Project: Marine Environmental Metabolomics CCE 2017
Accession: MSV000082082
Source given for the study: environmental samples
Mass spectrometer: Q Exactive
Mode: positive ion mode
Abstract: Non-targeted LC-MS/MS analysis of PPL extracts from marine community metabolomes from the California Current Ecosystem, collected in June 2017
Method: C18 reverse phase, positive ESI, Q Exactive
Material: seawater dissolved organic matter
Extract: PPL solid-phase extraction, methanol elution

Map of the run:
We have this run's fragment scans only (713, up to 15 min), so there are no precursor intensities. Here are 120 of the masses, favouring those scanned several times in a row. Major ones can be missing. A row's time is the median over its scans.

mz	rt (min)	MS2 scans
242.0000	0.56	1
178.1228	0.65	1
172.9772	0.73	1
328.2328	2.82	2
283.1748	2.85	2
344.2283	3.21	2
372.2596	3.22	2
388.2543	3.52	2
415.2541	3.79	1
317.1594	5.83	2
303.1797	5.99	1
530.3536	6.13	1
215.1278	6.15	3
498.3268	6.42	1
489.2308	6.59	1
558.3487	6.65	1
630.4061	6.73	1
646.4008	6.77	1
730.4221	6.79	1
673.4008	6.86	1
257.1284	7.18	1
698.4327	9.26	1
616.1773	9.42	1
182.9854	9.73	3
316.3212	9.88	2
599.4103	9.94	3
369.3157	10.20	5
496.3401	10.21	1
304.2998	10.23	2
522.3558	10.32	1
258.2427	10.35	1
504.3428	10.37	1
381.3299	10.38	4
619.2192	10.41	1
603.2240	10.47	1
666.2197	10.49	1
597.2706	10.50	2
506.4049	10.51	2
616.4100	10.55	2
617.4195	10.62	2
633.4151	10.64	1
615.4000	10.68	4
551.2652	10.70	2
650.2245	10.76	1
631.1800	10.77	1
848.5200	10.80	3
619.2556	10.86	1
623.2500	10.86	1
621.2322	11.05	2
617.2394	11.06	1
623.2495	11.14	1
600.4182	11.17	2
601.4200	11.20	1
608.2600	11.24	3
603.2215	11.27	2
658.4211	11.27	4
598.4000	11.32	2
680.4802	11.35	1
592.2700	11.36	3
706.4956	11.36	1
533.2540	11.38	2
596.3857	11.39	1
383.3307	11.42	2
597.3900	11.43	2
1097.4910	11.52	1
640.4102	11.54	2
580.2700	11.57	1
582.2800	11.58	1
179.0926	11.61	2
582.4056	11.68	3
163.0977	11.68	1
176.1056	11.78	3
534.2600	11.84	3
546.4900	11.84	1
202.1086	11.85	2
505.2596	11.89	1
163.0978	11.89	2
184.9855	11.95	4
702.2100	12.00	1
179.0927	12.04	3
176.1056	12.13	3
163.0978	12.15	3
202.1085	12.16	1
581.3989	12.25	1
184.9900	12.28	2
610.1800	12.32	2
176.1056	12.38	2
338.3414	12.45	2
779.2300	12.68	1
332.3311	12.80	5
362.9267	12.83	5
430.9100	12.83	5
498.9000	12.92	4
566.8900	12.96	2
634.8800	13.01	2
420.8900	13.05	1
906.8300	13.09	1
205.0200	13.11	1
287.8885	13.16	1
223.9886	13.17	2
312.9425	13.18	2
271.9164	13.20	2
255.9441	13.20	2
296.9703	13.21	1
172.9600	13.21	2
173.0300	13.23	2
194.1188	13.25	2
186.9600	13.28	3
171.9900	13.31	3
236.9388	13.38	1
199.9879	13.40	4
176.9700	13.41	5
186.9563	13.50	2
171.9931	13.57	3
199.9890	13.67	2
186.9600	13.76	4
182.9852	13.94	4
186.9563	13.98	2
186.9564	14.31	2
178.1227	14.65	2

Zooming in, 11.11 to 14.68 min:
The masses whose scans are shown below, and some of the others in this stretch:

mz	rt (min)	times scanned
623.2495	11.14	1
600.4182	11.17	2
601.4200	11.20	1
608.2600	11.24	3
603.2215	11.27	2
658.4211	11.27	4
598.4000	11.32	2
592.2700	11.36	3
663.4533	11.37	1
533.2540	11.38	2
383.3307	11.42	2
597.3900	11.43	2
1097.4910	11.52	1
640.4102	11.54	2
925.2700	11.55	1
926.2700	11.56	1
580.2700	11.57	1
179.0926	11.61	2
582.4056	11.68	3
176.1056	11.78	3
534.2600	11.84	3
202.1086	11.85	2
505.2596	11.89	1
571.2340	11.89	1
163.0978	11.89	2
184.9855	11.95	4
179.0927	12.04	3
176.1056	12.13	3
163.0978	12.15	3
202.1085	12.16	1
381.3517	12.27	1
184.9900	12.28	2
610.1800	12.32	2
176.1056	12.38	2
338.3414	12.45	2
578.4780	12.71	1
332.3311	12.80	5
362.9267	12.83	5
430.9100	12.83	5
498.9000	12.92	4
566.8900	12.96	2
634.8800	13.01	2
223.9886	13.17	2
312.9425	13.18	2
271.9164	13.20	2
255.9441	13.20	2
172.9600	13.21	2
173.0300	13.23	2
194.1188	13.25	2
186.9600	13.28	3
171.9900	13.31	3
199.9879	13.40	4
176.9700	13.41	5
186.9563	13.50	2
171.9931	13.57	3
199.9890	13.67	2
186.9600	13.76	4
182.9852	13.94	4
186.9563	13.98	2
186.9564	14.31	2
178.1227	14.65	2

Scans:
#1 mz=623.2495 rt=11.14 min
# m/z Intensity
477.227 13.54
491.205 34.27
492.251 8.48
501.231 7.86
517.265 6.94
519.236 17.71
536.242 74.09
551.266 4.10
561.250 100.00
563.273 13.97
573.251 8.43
Tentative composition C35H35N4O7+. This ion alone may not settle the call. Estimated probability 0.74.
Peak assignments:
561.250 = C34H33N4O4+ loss of CH2O3
551.266 = C33H35N4O4+ loss of C2O3

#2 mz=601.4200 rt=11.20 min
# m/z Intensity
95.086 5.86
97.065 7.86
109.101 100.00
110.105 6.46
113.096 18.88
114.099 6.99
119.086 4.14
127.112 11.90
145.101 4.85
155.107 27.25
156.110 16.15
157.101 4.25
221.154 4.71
Ranked ion formulas (unconfirmed): C35H57N2O6+ 0.09. By mass alone: 113.096 C7H13O+, 109.101 C8H13+, 97.065 C6H9O+, 95.086 C7H11+.

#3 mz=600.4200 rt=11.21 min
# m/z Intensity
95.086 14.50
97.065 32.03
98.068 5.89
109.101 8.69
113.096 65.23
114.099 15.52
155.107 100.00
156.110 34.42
By mass alone: 155.107 C9H15O2+, 113.096 C7H13O+, 109.101 C8H13+, 97.065 C6H9O+, 95.086 C7H11+.

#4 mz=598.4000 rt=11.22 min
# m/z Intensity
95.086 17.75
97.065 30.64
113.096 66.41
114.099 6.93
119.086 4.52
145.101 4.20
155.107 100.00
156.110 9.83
By mass alone: 155.107 C9H15O2+, 113.096 C7H13O+, 97.065 C6H9O+, 95.086 C7H11+.

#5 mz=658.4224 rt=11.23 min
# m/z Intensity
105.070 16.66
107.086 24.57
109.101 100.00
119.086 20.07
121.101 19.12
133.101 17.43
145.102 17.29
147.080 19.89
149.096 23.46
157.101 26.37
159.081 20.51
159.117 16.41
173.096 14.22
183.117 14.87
Ranked ion formulas (unconfirmed): C38H61NO6P+ 0.22. By mass alone: 159.117 C12H15+, 157.101 C12H13+, 149.096 C10H13O+, 145.102 C11H13+, 133.101 C10H13+, 121.101 C9H13+, 119.086 C9H11+, 109.101 C8H13+, 107.086 C8H11+, 105.070 C8H9+.

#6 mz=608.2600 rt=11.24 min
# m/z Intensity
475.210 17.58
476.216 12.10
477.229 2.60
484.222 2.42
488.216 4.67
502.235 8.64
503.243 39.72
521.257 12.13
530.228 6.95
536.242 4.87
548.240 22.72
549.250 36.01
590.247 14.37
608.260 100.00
Ranked ion formulas (unconfirmed): C32H38N3O9+ 0.31. Losses from the precursor: H2O to 590.247, C2H4O2 to 548.240, C5H8O4 to 476.216.

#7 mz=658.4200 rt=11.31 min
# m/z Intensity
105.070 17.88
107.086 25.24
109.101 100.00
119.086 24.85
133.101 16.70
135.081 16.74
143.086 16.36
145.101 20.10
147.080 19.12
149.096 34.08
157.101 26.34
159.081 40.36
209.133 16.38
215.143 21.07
By mass alone: 157.101 C12H13+, 149.096 C10H13O+, 145.101 C11H13+, 143.086 C11H11+, 135.081 C9H11O+, 133.101 C10H13+, 119.086 C9H11+, 109.101 C8H13+, 107.086 C8H11+, 105.070 C8H9+.

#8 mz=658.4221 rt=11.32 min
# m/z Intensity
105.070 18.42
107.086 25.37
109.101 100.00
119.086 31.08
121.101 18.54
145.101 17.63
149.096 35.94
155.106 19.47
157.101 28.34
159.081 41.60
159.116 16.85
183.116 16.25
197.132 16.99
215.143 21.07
Ranked ion formulas (unconfirmed): C38H61NO6P+ 0.14. By mass alone: 159.116 C12H15+, 157.101 C12H13+, 145.101 C11H13+, 121.101 C9H13+, 119.086 C9H11+, 109.101 C8H13+, 107.086 C8H11+, 105.070 C8H9+.

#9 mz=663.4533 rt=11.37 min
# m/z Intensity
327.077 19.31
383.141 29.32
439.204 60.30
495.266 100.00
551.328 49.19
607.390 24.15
[M+H]+, C42H63O4P, CC(C)(C)c1ccc(OP(=O)(Oc2ccc(C(C)(C)C)cc2C(C)(C)C)Oc2ccc(C(C)(C)C)cc2C(C)(C)C)c(C(C)(C)C)c1, Tris(2,4-di-tert-butylphenyl)phosphate [level 2].
Peak assignments:
607.390 = C38H56O4P+ loss of C4H8
551.328 = C34H48O4P+
495.266 = C30H40O4P+
439.204 = C26H32O4P+
383.141 = C22H24O4P+

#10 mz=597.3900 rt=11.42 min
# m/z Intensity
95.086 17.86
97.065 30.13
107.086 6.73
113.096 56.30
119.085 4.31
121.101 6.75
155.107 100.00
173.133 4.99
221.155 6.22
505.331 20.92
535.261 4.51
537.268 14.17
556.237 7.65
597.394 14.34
Ranked ion formulas (unconfirmed): C35H53N2O6+ 0.11. By mass alone: 155.107 C9H15O2+, 121.101 C9H13+, 113.096 C7H13O+, 107.086 C8H11+, 97.065 C6H9O+, 95.086 C7H11+.

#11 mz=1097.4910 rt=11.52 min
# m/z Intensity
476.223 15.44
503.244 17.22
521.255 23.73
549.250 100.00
Composition C66H65N8O8+; not identified further. This ion alone may not settle the call. Much of the strong signal is not assigned to this ion.

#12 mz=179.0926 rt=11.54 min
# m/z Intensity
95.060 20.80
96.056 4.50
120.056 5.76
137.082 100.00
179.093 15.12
Composition C8H11N4O+; not identified further. Estimated probability 1.00.
Peak assignments:
179.093 = C8H11N4O+ (precursor)
137.082 = C6H9N4+ loss of C2H2O
120.056 = C6H6N3+ loss of C2H5NO
96.056 = C4H6N3+ loss of C4H5NO
95.060 = C5H7N2+ loss of C3H4N2O

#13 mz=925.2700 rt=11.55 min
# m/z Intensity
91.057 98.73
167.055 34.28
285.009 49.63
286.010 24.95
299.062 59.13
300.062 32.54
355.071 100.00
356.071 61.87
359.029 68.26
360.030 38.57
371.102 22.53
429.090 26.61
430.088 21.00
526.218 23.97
Reads as siloxane background ion. Estimated probability 0.95.

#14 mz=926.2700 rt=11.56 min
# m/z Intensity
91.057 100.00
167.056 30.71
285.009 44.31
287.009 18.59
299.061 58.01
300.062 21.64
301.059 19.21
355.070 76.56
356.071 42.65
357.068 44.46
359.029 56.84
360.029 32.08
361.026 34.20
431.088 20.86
Reads as siloxane background ion. Estimated probability 0.95.

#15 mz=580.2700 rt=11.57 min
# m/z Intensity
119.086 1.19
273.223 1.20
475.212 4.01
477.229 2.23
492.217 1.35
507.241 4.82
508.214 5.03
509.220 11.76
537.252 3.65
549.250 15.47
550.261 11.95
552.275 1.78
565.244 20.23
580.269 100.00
Ranked ion formulas (unconfirmed): C36H38NO6+ 0.57. Assuming C36H38NO6+: assigned ions: 552.275 C35H38NO5+, 550.261 C35H36NO5+, 508.214 C32H30NO5+, 492.217 C32H30NO4+, 477.229 C29H33O6+, 475.212 C29H31O6+, 273.223 C19H29O+, 119.086 C9H11+. Losses from the precursor: CH2O to 550.261.

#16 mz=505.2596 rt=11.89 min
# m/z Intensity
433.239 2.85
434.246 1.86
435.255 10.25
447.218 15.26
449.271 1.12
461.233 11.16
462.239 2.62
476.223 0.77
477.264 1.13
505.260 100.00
Tentative composition C32H33N4O2+. Estimated probability 0.51.
Peak assignments:
505.260 = C32H33N4O2+ (precursor)
477.264 = C31H33N4O+ loss of CO
461.233 = C30H29N4O+ loss of C2H4O
449.271 = C30H33N4+ loss of C2O2
447.218 = C29H27N4O+ loss of C3H6O
435.255 = C29H31N4+ loss of C3H2O2
433.239 = C29H29N4+ loss of C3H4O2

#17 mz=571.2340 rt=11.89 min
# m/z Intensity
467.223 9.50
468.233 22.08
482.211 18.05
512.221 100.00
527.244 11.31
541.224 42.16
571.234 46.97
Ranked ion formulas (unconfirmed): C22H39N2O15+ 0.10. Losses from the precursor: CH2O to 541.224, CO2 to 527.244.

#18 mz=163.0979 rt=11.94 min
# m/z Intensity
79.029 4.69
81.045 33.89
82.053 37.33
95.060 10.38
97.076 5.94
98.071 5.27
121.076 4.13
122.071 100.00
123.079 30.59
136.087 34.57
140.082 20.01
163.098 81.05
Composition C8H11N4+; not identified further. Estimated probability 1.00.
Peak assignments:
163.098 = C8H11N4+ (precursor)
136.087 = C7H10N3+ loss of HCN
123.079 = C6H9N3+•
122.071 = C6H8N3+ loss of C2H3N
121.076 = C7H9N2+ loss of CH2N2
98.071 = C4H8N3+ loss of C4H3N
97.076 = C5H9N2+ loss of C3H2N2
95.060 = C5H7N2+ loss of C3H4N2
81.045 = C4H5N2+ loss of C4H6N2
79.029 = C4H3N2+ loss of C4H8N2

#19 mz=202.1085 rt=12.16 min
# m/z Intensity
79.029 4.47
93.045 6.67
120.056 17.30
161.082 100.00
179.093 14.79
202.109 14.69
Composition C10H12N5+; not identified further. Estimated probability 1.00.
Peak assignments:
202.109 = C10H12N5+ (precursor)
161.082 = C8H9N4+ loss of C2H3N
120.056 = C6H6N3+ loss of C4H6N2
93.045 = C5H5N2+
79.029 = C4H3N2+

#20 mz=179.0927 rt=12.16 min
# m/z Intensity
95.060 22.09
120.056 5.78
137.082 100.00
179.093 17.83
Composition C8H11N4O+; not identified further. Estimated probability 1.00.
Peak assignments:
179.093 = C8H11N4O+ (precursor)
137.082 = C6H9N4+ loss of C2H2O
120.056 = C6H6N3+ loss of C2H5NO
95.060 = C5H7N2+ loss of C3H4N2O

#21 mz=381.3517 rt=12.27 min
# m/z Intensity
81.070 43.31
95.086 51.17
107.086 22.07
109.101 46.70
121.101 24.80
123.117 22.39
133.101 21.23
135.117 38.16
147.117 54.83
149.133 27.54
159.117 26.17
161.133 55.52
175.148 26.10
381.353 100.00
Likely formula C28H46O ([M+H-H2O]+, ion C28H45+). Estimated probability 0.71. Likely class: Steroids and steroid derivatives.
Peak assignments:
381.353 = C28H45+ (precursor)
175.148 = C13H19+
161.133 = C12H17+
159.117 = C12H15+
149.133 = C11H17+
147.117 = C11H15+
135.117 = C10H15+
133.101 = C10H13+
123.117 = C9H15+
121.101 = C9H13+
109.101 = C8H13+
107.086 = C8H11+
95.086 = C7H11+
81.070 = C6H9+
Chance of each structure for C28H46O [M+H-H2O]+:
12% 24-Methylenecholesterol, C=C(CCC(C)C1CCC2C3CC=C4CC(O)CCC4(C)C3CCC12C)C(C)C
88% other

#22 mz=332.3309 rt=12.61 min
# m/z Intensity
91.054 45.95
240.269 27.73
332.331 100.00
[M]+ of C23H42N: Benzyl-dimethyl-tetradecylammonium, CCCCCCCCCCCCCC[N+](C)(C)Cc1ccccc1, or an isomer much like it. Estimated probability 0.98.
Peak assignments:
332.331 = C23H42N+ (precursor)
240.269 = C16H34N+ loss of C7H8
91.054 = C7H7+

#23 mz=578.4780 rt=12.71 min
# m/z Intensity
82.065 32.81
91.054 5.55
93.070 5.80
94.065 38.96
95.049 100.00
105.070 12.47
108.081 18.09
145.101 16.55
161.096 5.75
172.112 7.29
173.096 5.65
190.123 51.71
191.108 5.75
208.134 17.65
Ranked ion formulas (unconfirmed): C35H64NO5+ 0.89. Assuming C35H64NO5+: assigned ions: 208.134 C12H18NO2+, 190.123 C12H16NO+, 173.096 C12H13O+, 172.112 C12H14N+, 161.096 C11H13O+, 145.101 C11H13+, 105.070 C8H9+, 95.049 C6H7O+, 93.070 C7H9+, 91.054 C7H7+.

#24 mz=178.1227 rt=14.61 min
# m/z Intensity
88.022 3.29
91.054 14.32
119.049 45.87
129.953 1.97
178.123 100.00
Composition C11H16NO+; not identified further. Estimated probability 1.00.
Peak assignments:
178.123 = C11H16NO+ (precursor)
119.049 = C8H7O+ loss of C3H9N
91.054 = C7H7+ loss of C4H9NO
Chance of each structure for C11H16NO [M]+:
51% trimethyl(phenacyl)azanium, C[N+](C)(C)CC(=O)c1ccccc1
49% other

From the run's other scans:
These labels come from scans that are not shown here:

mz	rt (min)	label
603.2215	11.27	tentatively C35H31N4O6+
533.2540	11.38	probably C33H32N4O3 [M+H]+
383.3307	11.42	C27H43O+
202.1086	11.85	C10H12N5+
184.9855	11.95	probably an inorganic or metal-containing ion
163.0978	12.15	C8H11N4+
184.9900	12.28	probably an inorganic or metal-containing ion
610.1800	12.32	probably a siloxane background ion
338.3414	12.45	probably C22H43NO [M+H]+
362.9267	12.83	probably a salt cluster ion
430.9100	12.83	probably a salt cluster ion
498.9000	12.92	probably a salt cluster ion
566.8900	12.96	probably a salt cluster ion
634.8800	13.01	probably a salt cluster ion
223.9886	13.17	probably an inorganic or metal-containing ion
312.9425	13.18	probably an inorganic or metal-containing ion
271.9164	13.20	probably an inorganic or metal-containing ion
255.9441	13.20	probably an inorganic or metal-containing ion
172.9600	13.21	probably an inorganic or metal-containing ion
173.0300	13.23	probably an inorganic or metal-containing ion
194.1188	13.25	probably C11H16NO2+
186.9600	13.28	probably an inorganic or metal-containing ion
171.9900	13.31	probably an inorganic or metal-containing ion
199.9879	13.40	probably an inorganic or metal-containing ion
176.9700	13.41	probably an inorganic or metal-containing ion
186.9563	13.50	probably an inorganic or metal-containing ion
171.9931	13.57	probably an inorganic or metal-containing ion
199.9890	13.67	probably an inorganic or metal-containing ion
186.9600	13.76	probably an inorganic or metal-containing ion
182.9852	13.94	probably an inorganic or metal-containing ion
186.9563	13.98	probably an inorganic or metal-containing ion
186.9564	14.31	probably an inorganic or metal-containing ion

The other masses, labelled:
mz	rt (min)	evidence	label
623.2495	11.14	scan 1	tentatively C35H35N4O7+
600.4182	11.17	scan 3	unlabelled
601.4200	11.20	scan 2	unlabelled
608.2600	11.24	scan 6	unlabelled
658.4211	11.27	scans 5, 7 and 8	unlabelled
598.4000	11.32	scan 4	unlabelled
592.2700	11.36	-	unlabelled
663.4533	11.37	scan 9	putatively Tris(2,4-di-tert-butylphenyl)phosphate, C42H63O4P [M+H]+, usually a lab contaminant
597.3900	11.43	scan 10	unlabelled
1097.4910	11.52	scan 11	probably C66H65N8O8+ (the spectrum may be mixed)
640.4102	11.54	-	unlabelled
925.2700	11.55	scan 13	probably a siloxane background ion
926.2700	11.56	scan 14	probably a siloxane background ion
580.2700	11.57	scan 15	unlabelled
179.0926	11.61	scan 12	C8H11N4O+
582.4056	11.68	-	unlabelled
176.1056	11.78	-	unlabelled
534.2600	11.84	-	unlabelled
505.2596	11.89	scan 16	tentatively C32H33N4O2+
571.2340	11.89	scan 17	unlabelled
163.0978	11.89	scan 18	C8H11N4+
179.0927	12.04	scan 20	C8H11N4O+
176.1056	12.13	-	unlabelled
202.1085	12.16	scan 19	C10H12N5+
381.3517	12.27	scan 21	probably C28H46O [M+H-H2O]+
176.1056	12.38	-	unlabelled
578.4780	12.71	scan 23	unlabelled
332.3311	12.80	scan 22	Benzyl-dimethyl-tetradecylammonium or an isomer, C23H42N [M]+, usually a lab contaminant
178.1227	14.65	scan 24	C11H16NO+